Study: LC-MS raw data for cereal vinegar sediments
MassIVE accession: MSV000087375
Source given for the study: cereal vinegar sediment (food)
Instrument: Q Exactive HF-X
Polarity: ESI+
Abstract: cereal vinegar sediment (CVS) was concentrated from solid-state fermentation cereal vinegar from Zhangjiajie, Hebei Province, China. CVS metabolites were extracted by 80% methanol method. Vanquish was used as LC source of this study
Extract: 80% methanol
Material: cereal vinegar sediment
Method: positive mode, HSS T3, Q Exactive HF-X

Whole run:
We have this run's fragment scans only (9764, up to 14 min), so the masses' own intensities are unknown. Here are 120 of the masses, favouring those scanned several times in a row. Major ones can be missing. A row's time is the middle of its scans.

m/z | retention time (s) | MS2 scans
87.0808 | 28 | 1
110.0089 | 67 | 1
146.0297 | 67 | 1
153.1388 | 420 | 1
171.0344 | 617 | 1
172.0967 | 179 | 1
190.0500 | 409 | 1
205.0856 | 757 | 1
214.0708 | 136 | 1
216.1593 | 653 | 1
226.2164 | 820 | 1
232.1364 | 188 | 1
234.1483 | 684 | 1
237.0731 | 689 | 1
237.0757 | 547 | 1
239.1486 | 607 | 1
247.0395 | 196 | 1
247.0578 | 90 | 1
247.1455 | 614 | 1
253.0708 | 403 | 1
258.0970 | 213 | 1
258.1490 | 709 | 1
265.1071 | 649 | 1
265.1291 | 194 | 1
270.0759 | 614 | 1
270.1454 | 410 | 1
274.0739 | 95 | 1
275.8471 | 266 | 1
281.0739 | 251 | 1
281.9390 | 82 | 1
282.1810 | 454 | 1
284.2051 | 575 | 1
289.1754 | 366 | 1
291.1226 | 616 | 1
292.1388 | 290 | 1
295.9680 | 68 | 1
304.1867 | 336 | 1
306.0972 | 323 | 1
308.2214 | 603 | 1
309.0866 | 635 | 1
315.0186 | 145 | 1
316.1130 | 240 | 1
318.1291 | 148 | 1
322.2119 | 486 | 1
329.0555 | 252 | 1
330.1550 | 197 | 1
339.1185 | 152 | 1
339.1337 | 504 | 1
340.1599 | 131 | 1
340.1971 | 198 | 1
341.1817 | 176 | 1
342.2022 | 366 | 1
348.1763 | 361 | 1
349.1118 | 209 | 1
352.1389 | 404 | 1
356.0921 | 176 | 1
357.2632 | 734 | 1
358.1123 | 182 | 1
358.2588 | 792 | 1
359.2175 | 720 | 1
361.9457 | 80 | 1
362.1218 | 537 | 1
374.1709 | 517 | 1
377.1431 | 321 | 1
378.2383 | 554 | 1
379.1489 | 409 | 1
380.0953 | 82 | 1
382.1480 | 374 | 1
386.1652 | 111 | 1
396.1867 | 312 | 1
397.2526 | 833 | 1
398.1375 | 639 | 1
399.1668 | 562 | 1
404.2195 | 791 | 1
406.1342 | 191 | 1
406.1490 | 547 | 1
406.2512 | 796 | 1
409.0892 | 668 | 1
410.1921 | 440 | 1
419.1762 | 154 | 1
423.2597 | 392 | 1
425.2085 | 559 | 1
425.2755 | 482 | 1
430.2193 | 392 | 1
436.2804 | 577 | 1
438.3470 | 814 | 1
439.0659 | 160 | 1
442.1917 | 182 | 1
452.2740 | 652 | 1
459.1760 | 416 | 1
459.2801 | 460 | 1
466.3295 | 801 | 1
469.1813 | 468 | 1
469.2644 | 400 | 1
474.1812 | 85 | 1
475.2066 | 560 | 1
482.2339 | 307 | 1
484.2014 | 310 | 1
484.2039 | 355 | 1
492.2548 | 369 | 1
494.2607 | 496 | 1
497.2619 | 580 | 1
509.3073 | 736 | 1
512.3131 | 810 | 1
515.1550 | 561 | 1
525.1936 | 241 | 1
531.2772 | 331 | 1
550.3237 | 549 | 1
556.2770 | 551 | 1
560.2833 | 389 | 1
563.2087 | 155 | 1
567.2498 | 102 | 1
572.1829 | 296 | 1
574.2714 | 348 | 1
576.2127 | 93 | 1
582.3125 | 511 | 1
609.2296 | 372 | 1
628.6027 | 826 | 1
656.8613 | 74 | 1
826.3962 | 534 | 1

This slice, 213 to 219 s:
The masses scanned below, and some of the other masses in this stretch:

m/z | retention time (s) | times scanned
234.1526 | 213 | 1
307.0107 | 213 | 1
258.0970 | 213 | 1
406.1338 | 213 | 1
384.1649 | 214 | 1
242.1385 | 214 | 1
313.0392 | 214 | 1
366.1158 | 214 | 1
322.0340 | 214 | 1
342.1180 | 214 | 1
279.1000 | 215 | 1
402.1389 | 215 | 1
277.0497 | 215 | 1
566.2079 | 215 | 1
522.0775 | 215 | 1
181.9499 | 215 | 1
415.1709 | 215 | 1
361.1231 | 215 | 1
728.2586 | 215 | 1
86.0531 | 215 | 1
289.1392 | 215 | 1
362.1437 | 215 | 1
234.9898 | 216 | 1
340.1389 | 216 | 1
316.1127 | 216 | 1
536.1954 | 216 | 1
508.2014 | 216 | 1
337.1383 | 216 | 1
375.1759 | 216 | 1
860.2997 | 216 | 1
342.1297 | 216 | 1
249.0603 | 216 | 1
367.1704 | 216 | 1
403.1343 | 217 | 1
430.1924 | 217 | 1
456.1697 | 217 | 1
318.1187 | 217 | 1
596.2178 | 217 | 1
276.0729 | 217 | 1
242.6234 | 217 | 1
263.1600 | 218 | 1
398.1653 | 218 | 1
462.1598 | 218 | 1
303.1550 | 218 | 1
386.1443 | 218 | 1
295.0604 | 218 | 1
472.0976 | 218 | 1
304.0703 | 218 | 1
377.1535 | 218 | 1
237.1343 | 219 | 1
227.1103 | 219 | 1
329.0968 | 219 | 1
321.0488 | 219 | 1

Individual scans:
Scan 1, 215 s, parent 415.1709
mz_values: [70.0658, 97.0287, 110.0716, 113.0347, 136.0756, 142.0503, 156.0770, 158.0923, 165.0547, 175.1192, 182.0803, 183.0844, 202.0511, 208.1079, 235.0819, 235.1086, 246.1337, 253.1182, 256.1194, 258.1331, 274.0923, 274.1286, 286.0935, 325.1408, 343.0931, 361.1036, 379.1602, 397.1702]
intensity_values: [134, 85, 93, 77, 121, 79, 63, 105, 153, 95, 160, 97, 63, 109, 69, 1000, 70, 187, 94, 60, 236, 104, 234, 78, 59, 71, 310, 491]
Mass differences fit C6H12O6 to 235.1086. By mass alone: 142.0503 C6H8NO3+, 113.0347 C4H5N2O2+, 110.0716 C5H8N3+, 97.0287 C5H5O2+, 70.0658 C4H8N+. No confident formula. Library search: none.

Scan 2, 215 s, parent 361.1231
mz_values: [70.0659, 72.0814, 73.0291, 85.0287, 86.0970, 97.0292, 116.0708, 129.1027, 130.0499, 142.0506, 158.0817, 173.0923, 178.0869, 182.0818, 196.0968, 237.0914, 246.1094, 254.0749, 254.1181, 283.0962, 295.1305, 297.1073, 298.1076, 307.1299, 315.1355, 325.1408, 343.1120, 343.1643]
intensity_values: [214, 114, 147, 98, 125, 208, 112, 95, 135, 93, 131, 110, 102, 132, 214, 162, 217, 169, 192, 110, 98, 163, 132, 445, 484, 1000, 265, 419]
Tentative composition C14H21N2O9+. This scan alone may not settle the call.

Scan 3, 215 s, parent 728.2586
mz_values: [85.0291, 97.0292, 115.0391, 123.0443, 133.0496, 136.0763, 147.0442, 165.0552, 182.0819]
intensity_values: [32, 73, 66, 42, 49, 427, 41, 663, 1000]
By mass alone: 136.0763 C8H10NO+, 115.0391 C5H7O3+, 97.0292 C5H5O2+. Often a marker: 136.0763 (tyrosine immonium); isomers are possible. Tentative formulas, best first: C29H46NO20+ 0.54. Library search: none.

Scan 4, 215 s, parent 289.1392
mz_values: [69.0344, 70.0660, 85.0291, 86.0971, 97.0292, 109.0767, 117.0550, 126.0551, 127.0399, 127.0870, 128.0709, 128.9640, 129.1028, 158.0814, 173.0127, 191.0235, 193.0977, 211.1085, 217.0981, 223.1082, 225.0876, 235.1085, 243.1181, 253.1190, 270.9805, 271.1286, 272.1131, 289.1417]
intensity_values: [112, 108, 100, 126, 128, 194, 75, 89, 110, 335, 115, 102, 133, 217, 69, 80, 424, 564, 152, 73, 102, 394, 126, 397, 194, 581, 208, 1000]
Mass differences fit NH3 to 272.1131, 2 H2O to 253.1190, 3 H2O to 235.1085, C6H10O5 to 127.0870. Peaks explained: 253.1190 C12H17N2O4+, 235.1085 C12H15N2O3+, 211.1085 C10H15N2O3+, 193.0977 C10H13N2O2+. Composition C12H21N2O6+; not identified further.

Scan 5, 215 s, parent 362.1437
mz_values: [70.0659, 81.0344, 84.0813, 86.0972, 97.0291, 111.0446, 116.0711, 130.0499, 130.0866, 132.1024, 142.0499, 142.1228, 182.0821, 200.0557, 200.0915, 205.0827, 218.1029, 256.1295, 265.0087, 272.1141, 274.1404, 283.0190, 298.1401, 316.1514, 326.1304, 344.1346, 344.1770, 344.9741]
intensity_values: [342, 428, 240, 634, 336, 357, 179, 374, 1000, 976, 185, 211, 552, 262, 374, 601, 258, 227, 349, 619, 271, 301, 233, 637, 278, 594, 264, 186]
Mass differences fit H2O to 344.1346, C6H10O5 to 200.0915, C6H12O6 to 182.0821. By mass alone: 132.1024 C6H14NO2+, 130.0866 C6H12NO2+, 130.0499 C5H8NO3+, 86.0972 C5H12N+, 81.0344 C5H5O+. Often a marker: 86.0972 (leucine or isoleucine immonium); isomers are possible. No confident formula. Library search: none.

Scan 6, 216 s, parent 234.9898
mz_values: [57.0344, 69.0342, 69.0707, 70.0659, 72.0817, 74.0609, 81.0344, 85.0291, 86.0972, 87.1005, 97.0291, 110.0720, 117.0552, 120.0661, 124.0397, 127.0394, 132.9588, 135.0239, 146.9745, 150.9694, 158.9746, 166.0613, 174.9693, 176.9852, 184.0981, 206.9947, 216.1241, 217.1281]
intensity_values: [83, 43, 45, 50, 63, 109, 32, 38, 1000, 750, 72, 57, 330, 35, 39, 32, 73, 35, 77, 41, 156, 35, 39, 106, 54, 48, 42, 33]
By mass alone: 97.0291 C5H5O2+. No confident formula. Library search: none.

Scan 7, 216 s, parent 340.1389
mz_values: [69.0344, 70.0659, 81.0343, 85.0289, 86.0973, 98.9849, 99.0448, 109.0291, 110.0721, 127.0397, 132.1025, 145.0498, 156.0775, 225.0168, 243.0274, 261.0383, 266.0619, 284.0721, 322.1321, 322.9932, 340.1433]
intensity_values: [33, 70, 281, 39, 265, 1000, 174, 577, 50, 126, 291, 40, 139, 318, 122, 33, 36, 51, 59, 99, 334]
By mass alone: 132.1025 C6H14NO2+, 109.0291 C6H5O2+, 99.0448 C5H7O2+, 86.0973 C5H12N+, 81.0343 C5H5O+. Often a marker: 86.0973 (leucine or isoleucine immonium); isomers are possible. No confident formula. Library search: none.

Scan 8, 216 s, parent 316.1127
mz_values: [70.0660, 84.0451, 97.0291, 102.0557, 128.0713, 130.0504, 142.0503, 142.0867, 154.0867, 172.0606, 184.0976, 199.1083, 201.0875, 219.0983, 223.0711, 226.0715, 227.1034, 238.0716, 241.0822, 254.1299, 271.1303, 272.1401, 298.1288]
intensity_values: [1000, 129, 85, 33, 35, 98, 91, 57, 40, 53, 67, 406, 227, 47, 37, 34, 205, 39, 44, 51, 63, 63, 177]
By mass alone: 142.0503 C6H8NO3+, 130.0504 C5H8NO3+, 97.0291 C5H5O2+, 84.0451 C4H6NO+, 70.0660 C4H8N+. Often a marker: 70.0660 (proline immonium); isomers are possible. No confident formula. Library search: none.

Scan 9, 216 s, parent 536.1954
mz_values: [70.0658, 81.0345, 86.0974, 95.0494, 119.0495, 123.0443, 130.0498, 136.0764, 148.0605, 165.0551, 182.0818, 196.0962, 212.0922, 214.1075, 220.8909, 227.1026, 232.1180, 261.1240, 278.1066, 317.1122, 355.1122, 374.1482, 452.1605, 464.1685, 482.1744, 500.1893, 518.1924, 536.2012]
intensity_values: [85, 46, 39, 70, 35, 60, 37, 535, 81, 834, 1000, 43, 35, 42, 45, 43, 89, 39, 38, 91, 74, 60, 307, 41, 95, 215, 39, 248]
By mass alone: 136.0764 C8H10NO+, 123.0443 C7H7O2+, 95.0494 C6H7O+, 70.0658 C4H8N+. Often a marker: 136.0764 (tyrosine immonium); isomers are possible. No confident formula. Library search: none.

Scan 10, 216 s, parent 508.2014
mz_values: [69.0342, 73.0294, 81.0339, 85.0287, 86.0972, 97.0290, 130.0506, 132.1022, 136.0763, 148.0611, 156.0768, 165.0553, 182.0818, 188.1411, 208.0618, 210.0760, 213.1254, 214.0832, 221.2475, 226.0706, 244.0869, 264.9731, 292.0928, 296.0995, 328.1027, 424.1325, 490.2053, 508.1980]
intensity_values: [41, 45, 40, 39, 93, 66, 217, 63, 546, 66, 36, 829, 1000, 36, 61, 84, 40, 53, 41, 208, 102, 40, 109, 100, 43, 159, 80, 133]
By mass alone: 148.0611 C5H10NO4+, 136.0763 C8H10NO+, 130.0506 C5H8NO3+, 97.0290 C5H5O2+, 86.0972 C5H12N+. Often a marker: 136.0763 (tyrosine immonium); isomers are possible. No confident formula. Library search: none.

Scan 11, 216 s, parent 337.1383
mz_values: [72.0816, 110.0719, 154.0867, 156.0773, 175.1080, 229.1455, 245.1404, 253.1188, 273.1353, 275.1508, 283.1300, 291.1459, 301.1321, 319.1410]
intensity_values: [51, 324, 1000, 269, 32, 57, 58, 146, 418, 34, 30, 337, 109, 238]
By mass alone: 156.0773 C6H10N3O2+, 154.0867 C8H12NO2+, 110.0719 C5H8N3+, 72.0816 C4H10N+. Often a marker: 110.0719 (histidine immonium); isomers are possible. No confident formula. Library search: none.

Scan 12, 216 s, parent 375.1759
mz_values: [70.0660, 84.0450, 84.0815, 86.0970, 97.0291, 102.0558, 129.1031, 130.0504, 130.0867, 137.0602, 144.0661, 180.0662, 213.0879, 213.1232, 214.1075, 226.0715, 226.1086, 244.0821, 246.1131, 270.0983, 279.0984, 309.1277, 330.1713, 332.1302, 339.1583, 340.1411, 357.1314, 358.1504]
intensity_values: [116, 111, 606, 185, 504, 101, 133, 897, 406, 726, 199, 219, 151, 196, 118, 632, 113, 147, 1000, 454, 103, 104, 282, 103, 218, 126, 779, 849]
Mass differences fit NH3 to 358.1504, H2O + NH3 to 340.1411, C6H10O5 to 213.1232. Tentative composition C16H27N2O8+. The call may need more than this one scan.

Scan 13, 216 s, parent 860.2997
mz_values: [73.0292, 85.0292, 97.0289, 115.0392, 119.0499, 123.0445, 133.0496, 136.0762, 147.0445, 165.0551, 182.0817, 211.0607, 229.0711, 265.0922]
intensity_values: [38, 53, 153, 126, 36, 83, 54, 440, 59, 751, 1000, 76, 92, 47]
By mass alone: 136.0762 C8H10NO+, 123.0445 C7H7O2+, 115.0392 C5H7O3+, 97.0289 C5H5O2+, 85.0292 C4H5O2+. Often a marker: 136.0762 (tyrosine immonium); isomers are possible. No confident formula. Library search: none.

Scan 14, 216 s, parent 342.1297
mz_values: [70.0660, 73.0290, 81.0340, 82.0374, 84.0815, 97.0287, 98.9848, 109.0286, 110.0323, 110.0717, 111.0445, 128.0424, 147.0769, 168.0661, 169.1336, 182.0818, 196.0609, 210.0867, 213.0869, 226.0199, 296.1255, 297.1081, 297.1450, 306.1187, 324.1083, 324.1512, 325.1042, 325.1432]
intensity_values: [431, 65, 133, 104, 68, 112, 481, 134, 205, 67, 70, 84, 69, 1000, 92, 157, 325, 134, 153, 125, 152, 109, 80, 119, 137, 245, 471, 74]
Mass differences fit NH3 to 325.1042, CH2O2 to 296.1255. Peaks explained: 325.1042 C14H17N2O7+, 296.1255 C13H18N3O5+, 196.0609 C9H10NO4+, 182.0818 C9H12NO3+, 168.0661 C8H10NO3+, 70.0660 C4H8N+. C14H20N3O7+; most likely C14H19N3O7 as [M+H]+. No structure assigned.

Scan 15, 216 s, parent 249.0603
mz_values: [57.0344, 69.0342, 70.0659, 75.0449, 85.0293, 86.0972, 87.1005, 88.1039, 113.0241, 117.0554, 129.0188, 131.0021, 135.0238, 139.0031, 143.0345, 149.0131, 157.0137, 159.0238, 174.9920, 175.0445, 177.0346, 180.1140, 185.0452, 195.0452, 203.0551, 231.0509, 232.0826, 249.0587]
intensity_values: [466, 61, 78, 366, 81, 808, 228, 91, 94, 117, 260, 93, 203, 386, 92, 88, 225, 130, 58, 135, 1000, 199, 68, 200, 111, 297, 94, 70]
Mass differences fit H2O to 231.0509, CH2O2 to 203.0551. By mass alone: 143.0345 C6H7O4+, 129.0188 C5H5O4+, 117.0554 C5H9O3+, 113.0241 C5H5O3+, 75.0449 C3H7O2+. No confident formula. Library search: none.

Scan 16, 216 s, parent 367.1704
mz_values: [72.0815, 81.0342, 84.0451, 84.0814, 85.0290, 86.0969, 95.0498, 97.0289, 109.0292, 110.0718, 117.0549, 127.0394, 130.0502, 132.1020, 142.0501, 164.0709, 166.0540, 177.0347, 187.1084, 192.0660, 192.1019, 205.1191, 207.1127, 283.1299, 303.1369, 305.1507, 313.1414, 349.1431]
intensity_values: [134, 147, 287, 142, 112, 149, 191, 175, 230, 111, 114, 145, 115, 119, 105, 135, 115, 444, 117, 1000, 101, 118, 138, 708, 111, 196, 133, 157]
Mass differences fit 3 H2O to 313.1414, C6H10O5 to 205.1191, C6H12O6 to 187.1084. By mass alone: 109.0292 C6H5O2+, 97.0289 C5H5O2+, 95.0498 C6H7O+, 86.0969 C5H12N+, 84.0451 C4H6NO+. Often a marker: 84.0451 (glutamate or glutamine fragment); isomers are possible. No confident formula. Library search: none.

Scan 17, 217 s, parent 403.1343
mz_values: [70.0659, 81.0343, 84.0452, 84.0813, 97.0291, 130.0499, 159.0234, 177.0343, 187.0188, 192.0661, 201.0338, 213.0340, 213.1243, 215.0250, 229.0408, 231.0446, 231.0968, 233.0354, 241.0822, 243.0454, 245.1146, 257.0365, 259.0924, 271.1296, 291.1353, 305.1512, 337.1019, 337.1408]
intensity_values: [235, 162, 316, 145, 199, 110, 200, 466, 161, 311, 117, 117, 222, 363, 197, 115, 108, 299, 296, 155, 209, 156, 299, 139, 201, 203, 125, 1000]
Mass differences fit C6H10O5 to 241.0822. By mass alone: 97.0291 C5H5O2+, 84.0813 C5H10N+, 84.0452 C4H6NO+, 81.0343 C5H5O+, 70.0659 C4H8N+. Often a marker: 84.0452 (glutamate or glutamine fragment), 70.0659 (proline immonium); isomers are possible. No confident formula. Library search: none.

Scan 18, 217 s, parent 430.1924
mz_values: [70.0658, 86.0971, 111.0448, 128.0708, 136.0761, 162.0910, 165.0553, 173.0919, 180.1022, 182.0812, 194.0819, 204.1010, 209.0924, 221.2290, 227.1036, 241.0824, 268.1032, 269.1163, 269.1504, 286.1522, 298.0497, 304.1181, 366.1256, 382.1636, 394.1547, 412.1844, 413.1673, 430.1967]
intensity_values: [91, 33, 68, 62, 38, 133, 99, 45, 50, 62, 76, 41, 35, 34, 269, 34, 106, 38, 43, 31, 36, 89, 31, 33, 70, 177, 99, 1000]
Mass differences fit NH3 to 413.1673, H2O to 412.1844. Tentative composition C17H28N5O8+.

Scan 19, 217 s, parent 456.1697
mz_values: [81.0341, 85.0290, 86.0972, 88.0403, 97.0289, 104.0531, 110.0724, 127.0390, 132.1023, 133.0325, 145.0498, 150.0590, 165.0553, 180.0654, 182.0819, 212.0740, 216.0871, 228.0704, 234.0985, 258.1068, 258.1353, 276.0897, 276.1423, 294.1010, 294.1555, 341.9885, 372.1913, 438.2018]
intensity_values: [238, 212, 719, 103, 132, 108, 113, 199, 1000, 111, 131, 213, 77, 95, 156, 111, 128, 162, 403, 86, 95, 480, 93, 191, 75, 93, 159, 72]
By mass alone: 132.1023 C6H14NO2+, 97.0289 C5H5O2+, 86.0972 C5H12N+, 85.0290 C4H5O2+, 81.0341 C5H5O+. Often a marker: 86.0972 (leucine or isoleucine immonium); isomers are possible. No confident formula. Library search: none.

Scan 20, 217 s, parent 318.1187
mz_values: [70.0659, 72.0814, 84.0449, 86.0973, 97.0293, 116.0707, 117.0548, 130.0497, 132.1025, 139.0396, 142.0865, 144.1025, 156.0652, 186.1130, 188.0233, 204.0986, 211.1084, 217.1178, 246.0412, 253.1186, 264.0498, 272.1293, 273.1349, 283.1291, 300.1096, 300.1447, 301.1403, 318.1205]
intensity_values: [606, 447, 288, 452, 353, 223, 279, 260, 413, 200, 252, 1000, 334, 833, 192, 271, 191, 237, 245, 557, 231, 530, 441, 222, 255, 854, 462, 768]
Mass differences fit H2O to 300.1096, C6H8O6 to 142.0865. Tentative composition C13H20NO8+. Another ion of the same compound would help confirm this.

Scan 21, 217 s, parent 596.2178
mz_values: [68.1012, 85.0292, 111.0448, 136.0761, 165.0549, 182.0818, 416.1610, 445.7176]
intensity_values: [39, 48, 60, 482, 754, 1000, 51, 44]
Formula only (level 4): ion C24H38NO16+; adduct uncertain.

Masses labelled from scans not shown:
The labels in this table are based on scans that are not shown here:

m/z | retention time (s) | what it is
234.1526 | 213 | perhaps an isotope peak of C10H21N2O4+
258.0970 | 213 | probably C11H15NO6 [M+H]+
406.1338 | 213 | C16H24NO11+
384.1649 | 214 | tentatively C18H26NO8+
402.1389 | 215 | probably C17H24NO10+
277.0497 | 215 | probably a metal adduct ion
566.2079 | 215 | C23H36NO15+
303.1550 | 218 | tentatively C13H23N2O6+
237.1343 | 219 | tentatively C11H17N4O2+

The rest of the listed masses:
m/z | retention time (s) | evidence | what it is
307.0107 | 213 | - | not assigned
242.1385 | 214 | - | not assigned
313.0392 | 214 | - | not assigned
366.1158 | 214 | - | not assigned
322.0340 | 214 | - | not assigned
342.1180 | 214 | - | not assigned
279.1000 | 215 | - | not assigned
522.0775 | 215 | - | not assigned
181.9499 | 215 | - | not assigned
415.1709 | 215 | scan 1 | not assigned
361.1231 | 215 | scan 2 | tentatively C14H21N2O9+
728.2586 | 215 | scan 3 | not assigned
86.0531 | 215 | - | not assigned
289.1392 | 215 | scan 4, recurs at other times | C12H21N2O6+ (perhaps background, or a peak's tail)
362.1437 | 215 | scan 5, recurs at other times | not assigned (perhaps background, or a peak's tail)
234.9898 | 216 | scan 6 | not assigned
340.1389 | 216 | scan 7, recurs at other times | not assigned (perhaps background, or a peak's tail)
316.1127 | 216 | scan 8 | not assigned
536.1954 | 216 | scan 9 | not assigned
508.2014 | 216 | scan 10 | not assigned
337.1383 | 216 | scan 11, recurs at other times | not assigned (perhaps background, or a peak's tail)
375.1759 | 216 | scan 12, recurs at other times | tentatively C16H27N2O8+ (perhaps background, or a peak's tail)
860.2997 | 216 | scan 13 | not assigned
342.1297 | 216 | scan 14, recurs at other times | probably C14H19N3O7 [M+H]+ (perhaps background, or a peak's tail)
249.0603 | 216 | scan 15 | not assigned
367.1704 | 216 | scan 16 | not assigned
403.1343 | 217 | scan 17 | not assigned
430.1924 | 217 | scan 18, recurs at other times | tentatively C17H28N5O8+ (perhaps background, or a peak's tail)
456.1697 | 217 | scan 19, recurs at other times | not assigned (perhaps background, or a peak's tail)
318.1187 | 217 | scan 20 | tentatively C13H20NO8+
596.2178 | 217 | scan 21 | C24H38NO16+
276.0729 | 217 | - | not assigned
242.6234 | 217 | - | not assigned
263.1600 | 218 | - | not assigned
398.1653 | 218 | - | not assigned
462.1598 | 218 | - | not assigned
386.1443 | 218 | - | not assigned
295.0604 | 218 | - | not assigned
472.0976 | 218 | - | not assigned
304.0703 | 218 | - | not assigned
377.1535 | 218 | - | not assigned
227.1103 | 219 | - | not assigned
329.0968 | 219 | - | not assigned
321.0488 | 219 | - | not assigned